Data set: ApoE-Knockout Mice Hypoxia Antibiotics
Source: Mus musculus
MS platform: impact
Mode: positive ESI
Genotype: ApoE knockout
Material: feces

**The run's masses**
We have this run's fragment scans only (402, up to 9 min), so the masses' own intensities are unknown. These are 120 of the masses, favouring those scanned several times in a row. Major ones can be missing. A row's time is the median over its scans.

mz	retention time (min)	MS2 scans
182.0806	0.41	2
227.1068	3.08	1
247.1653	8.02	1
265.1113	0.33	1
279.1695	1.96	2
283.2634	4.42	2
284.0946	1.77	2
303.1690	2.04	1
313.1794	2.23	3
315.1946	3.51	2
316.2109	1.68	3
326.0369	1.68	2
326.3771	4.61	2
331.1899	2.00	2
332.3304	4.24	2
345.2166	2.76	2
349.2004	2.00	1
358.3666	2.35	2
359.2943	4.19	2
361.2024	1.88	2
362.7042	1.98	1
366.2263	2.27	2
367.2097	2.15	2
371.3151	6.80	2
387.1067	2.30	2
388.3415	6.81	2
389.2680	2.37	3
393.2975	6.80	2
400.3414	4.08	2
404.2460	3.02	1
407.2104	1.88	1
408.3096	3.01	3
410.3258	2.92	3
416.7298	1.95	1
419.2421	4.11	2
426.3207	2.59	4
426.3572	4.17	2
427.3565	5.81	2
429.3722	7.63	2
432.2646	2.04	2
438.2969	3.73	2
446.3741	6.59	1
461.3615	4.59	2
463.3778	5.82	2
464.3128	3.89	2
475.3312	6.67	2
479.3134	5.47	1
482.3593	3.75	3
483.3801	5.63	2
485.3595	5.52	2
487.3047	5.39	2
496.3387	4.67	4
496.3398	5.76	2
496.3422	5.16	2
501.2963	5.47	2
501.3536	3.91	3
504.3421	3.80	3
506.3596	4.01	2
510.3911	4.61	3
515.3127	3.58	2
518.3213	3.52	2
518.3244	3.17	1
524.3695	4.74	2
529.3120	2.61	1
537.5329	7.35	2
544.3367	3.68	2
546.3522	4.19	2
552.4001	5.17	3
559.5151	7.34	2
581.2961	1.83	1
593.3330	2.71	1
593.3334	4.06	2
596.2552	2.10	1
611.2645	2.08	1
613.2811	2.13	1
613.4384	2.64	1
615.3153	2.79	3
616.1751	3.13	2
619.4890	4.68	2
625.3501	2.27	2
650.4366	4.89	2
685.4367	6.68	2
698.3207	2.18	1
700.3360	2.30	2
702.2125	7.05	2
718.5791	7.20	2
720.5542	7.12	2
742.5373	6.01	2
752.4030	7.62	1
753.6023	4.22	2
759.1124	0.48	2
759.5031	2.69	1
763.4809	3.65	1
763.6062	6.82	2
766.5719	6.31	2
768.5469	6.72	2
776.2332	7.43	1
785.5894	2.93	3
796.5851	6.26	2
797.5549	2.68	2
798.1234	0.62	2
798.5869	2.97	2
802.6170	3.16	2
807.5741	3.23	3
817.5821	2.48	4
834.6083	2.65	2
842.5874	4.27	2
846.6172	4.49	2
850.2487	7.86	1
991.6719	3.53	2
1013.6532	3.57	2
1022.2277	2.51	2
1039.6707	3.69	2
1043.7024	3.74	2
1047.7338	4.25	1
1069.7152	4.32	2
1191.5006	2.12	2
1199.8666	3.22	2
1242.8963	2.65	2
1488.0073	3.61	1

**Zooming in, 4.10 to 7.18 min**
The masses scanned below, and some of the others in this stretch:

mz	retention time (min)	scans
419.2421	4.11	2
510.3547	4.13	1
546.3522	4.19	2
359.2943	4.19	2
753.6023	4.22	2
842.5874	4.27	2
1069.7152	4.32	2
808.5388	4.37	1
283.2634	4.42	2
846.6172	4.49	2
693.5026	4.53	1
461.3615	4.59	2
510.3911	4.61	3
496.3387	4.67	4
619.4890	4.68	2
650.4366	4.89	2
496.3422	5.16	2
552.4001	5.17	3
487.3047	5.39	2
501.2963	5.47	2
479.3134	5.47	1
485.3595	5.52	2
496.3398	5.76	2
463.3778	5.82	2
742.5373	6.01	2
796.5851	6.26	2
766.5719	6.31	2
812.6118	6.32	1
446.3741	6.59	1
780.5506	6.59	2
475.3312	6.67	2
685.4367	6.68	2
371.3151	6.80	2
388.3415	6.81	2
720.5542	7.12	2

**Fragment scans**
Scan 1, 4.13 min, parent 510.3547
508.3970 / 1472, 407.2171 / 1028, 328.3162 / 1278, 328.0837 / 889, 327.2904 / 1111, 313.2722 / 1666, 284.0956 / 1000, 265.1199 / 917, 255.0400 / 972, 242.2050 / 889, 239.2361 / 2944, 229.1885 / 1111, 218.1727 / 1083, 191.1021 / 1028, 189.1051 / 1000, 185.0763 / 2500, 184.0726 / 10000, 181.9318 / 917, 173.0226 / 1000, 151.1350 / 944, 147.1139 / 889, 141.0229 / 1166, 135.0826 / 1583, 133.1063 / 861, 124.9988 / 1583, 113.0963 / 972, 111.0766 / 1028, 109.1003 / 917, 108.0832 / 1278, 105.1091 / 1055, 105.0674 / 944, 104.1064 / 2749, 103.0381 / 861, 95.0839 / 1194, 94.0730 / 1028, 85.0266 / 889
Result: Level 3: LPC 17:0 | C25H52NO7P | [M+H]+. The spectrum gives chain length, not branching or attachment site.
Peak assignments: 103.0381 C4H7O3+ | 104.1064 C5H14NO+ | 109.1003 C8H13+ | 113.0963 C7H13O+ | 124.9988 C2H6O4P+ | 184.0726 C5H15NO4P+ | 218.1727 C11H24NO3+ | 239.2361 C16H31O+ | 313.2722 C19H37O3+ | 327.2904 C23H37N+•

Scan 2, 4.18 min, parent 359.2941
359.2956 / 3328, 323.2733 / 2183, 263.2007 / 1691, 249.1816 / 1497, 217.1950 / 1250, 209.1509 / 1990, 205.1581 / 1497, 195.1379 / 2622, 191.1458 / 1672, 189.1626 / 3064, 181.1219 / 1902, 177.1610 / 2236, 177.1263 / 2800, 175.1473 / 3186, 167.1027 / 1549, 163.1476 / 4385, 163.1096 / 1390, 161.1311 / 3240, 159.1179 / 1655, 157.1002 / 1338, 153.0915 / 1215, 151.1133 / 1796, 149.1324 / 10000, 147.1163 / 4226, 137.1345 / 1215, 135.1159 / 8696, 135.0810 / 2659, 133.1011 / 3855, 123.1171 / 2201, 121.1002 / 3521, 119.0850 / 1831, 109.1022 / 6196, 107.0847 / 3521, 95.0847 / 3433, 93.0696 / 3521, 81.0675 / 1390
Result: The ion is C24H39O2+. (p = 1.00). Likely class: Steroids and steroid derivatives.
Peak assignments: 93.0696 C7H9+ | 95.0847 C7H11+ | 107.0847 C8H11+ | 119.0850 C9H11+ | 121.1002 C9H13+ | 123.1171 C9H15+ | 133.1011 C10H13+ | 135.1159 C10H15+ | 147.1163 C11H15+ | 149.1324 C11H17+ | 157.1002 C12H13+ | 161.1311 C12H17+ | 163.1476 C12H19+ | 175.1473 C13H19+ | 177.1263 C12H17O+ | 181.1219 C11H17O2+ | 189.1626 C14H21+ | 195.1379 C12H19O2+ | 205.1581 C14H21O+ | 217.1950 C16H25+ | 263.2007 C17H27O2+ | 323.2733 C24H35+ | 359.2956 C24H39O2+ (precursor)

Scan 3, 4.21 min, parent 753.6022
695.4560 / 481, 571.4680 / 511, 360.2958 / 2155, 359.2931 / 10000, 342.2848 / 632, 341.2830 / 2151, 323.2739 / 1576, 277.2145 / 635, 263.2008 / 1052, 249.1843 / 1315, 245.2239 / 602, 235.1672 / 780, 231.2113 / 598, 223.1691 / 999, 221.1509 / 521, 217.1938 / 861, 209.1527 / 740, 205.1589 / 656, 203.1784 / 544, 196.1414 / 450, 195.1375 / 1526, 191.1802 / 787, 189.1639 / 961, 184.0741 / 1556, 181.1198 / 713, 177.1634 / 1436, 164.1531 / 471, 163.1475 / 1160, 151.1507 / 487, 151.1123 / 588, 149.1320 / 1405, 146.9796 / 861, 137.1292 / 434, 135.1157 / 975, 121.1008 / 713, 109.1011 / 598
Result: The ion is C48H81O6+. (p = 1.00). Likely class: Steroids and steroid derivatives.
Peak assignments: 109.1011 C8H13+ | 121.1008 C9H13+ | 135.1157 C10H15+ | 149.1320 C11H17+ | 163.1475 C12H19+ | 177.1634 C13H21+ | 189.1639 C14H21+ | 195.1375 C12H19O2+ | 203.1784 C15H23+ | 205.1589 C14H21O+ | 209.1527 C13H21O2+ | 217.1938 C16H25+ | 223.1691 C14H23O2+ | 235.1672 C15H23O2+ | 245.2239 C18H29+ | 249.1843 C16H25O2+ | 263.2008 C17H27O2+ | 277.2145 C18H29O2+ | 323.2739 C24H35+ | 341.2830 C24H37O+ | 359.2931 C24H39O2+ | 571.4680 C37H63O4+

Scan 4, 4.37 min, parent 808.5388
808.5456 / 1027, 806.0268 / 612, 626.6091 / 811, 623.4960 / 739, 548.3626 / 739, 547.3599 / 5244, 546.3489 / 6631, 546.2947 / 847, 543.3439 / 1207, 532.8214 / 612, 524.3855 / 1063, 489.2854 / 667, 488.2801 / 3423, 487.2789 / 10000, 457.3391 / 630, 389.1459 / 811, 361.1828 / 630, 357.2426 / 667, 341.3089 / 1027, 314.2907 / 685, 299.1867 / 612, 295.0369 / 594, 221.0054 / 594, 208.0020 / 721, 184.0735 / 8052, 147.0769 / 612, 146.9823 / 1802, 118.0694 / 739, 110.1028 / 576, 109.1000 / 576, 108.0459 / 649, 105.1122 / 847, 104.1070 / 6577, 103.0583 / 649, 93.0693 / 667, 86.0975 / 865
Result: Low-mass fragments fit 109.1000 C8H13+, 104.1070 C5H14NO+, 93.0693 C7H9+. Often a marker: 104.1070 (choline); isomers are possible.

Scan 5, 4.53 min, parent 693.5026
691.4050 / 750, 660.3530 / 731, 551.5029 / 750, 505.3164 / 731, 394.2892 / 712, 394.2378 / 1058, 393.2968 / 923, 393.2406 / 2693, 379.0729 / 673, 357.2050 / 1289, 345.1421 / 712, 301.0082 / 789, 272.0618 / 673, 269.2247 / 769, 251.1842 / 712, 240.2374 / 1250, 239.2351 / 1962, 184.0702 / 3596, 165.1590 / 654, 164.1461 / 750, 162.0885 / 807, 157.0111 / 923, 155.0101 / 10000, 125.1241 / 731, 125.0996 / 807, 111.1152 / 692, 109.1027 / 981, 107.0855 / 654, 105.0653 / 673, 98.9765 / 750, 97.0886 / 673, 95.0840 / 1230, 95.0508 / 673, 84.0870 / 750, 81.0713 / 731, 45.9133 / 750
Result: Low-mass fragments fit 107.0855 C8H11+, 105.0653 C3H9N2O2+.

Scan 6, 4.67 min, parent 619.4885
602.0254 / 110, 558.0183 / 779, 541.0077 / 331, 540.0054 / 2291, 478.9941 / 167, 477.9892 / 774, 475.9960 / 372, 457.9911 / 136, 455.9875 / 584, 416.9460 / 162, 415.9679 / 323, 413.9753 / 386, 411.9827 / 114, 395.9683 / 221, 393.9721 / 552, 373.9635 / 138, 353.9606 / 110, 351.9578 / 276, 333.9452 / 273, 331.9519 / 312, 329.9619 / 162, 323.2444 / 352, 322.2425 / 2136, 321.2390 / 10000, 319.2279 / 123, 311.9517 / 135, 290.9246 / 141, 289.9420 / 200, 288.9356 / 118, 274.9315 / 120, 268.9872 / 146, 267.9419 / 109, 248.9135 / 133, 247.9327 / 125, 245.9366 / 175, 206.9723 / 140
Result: The ion is C36H68NaO6+. (p = 0.90)

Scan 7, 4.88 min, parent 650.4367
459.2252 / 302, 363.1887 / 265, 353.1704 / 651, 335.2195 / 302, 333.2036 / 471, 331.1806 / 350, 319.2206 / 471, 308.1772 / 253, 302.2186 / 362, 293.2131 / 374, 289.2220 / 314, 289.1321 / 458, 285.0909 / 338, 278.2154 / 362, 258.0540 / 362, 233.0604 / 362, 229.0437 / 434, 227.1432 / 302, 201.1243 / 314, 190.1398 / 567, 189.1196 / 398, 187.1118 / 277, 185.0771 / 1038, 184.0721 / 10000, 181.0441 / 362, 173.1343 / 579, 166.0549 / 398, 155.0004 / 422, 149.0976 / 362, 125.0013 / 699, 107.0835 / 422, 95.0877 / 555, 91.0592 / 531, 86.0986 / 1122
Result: Likely formula C33H64NO9P ([M+H]+, ion C33H65NO9P+). (p = 0.78). Likely class: Glycerophospholipids.
Peak assignments: 184.0721 C5H15NO4P+ | 333.2036 C20H29O4+ | 353.1704 C15H30O7P+

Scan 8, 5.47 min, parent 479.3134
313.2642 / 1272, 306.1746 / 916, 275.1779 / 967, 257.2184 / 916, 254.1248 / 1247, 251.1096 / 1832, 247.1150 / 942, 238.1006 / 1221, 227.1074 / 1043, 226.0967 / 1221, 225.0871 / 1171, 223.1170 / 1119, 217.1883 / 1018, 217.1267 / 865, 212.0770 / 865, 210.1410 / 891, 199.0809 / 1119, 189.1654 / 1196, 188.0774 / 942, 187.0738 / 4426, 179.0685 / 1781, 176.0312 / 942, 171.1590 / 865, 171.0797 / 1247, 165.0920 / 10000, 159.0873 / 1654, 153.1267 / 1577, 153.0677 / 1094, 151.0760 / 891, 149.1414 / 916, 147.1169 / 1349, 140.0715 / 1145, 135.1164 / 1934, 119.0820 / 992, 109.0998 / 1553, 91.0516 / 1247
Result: Best ion formula, uncertain: C29H44NaO4+.

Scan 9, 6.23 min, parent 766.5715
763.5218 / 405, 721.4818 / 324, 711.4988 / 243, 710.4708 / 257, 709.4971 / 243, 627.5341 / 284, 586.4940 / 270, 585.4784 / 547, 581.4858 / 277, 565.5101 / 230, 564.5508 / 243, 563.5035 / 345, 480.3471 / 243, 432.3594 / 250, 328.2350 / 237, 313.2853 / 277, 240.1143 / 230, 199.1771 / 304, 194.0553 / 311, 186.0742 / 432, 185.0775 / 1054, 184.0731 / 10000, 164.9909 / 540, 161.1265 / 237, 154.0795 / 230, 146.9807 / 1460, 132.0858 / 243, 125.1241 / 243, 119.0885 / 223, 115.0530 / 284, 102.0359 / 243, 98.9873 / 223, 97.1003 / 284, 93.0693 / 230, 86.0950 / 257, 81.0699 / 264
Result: The ion is C44H81NO7P+. (p = 0.92). Likely class: Glycerophospholipids.
Peak assignments: 184.0731 C5H15NO4P+ | 186.0742 C8H12NO4+

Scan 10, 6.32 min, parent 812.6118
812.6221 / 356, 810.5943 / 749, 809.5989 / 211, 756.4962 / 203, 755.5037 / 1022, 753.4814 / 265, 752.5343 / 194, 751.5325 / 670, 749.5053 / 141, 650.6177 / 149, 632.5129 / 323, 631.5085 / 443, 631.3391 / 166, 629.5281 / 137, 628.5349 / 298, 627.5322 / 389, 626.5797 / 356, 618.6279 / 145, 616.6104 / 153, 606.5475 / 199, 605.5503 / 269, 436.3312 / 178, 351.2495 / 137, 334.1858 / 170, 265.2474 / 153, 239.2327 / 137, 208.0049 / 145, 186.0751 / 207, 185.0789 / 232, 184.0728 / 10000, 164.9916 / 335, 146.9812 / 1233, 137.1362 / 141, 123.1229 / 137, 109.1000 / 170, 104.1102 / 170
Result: Likely formula C46H86NO8P ([M+H]+, ion C46H87NO8P+). (p = 0.91). Likely class: Glycerophospholipids. A better scan would help confirm this.
Peak assignments: 184.0728 C5H15NO4P+ | 812.6221 C46H87NO8P+ (precursor)

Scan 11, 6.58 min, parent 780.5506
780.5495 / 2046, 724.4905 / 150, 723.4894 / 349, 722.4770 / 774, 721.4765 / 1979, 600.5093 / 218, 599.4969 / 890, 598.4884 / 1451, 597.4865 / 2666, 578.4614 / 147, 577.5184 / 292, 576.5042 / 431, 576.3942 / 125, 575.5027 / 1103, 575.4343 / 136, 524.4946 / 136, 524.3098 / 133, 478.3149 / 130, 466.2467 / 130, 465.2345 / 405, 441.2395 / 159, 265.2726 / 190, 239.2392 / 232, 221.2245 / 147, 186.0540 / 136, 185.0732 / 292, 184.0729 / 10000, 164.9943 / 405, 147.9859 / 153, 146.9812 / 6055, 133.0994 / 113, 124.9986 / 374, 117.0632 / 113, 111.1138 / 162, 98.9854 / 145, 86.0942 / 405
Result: Best ion formula, uncertain: C42H80NNaO8P+. (p = 0.62). Likely class: Glycerophospholipids.
Peak assignments: 146.9812 C2H5NaO4P+ | 465.2345 C23H39NaO6P+ | 575.5027 C37H67O4+ | 598.4884 C33H70NNaO4P+ | 721.4765 C39H71NaO8P+ | 780.5495 C42H80NNaO8P+ (precursor)

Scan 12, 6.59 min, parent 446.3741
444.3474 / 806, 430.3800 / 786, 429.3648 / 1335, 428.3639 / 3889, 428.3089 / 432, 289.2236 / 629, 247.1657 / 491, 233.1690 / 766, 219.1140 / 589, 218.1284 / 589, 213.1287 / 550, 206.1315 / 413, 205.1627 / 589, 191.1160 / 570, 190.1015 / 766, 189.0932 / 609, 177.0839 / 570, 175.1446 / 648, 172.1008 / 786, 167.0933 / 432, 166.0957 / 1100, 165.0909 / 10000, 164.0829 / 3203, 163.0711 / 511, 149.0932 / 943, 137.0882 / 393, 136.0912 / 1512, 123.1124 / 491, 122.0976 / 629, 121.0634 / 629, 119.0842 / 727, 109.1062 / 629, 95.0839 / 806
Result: Ranked ion formulas (unconfirmed): C27H48N3O2+ 0.63; C25H53NO3P+ 0.35. Top candidate: [M+H]+ of C27H47N3O2. Under C27H48N3O2+: assigned product ions: 428.3639 C27H46N3O+, 218.1284 C12H16N3O+, 191.1160 C11H15N2O+, 165.0909 C10H13O2+, 121.0634 C8H9O+, 119.0842 C9H11+. Neutral losses: H2O to 428.3639.

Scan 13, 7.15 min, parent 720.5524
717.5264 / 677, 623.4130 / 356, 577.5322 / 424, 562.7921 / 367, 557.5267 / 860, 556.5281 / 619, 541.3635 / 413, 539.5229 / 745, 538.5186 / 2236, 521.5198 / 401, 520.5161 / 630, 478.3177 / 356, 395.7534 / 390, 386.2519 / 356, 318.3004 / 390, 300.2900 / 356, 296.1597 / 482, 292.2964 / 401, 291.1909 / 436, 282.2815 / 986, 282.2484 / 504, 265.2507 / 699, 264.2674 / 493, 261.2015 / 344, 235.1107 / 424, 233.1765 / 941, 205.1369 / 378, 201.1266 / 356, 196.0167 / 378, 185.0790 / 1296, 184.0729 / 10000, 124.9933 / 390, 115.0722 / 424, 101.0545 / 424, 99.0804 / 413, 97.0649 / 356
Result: Level 3: PC 31:0 | C39H78NO8P | [M+H]+.
Peak assignments: 99.0804 C6H11O+ | 184.0729 C5H15NO4P+ | 235.1107 C17H15O+ | 264.2674 C18H34N+ | 265.2507 C18H33O+ | 296.1597 C12H27NO5P+ | 538.5186 C34H68NO3+ | 556.5281 C34H70NO4+ | 557.5267 C38H69O2+

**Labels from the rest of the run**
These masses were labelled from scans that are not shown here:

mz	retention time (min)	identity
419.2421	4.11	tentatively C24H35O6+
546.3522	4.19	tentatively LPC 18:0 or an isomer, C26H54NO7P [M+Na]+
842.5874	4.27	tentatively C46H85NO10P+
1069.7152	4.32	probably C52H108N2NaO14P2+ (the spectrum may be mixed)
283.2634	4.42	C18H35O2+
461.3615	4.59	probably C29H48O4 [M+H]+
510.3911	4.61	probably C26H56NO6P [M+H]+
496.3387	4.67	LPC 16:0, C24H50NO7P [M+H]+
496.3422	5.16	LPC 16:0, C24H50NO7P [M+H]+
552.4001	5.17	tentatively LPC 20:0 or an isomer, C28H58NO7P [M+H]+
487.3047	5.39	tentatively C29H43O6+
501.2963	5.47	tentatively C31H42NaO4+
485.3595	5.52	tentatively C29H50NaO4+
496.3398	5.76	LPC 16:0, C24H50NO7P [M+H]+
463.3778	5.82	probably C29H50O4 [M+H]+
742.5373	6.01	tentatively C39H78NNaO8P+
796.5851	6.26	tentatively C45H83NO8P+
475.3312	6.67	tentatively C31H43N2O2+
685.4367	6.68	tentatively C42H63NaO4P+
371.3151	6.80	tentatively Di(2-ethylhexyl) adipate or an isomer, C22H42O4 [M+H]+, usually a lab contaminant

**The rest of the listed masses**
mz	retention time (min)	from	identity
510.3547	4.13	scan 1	LPC 17:0, C25H52NO7P [M+H]+
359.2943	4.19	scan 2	C24H39O2+
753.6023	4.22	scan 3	C48H81O6+
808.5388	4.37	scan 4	no label
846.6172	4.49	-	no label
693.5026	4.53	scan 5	no label
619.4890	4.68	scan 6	C36H68NaO6+
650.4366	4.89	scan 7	probably C33H64NO9P [M+H]+
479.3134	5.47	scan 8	tentatively C29H44NaO4+
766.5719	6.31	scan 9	C44H81NO7P+
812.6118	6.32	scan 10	probably C46H86NO8P [M+H]+
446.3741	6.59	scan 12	no label
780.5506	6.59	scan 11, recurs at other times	tentatively C42H80NNaO8P+ (perhaps background, or a peak's tail)
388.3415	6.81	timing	probably [M+NH4]+ of the molecule that gives 371.3151 (tentatively Di(2-ethylhexyl) adipate or an isomer), usually a lab contaminant
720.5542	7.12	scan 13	PC 31:0, C39H78NO8P [M+H]+

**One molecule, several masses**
- At 6.80 min, 2 masses probably come from one molecule, tentatively Di(2-ethylhexyl) adipate or an isomer (C22H42O4), usually a lab contaminant: 371.3151 [M+H]+ and 388.3415 [M+NH4]+.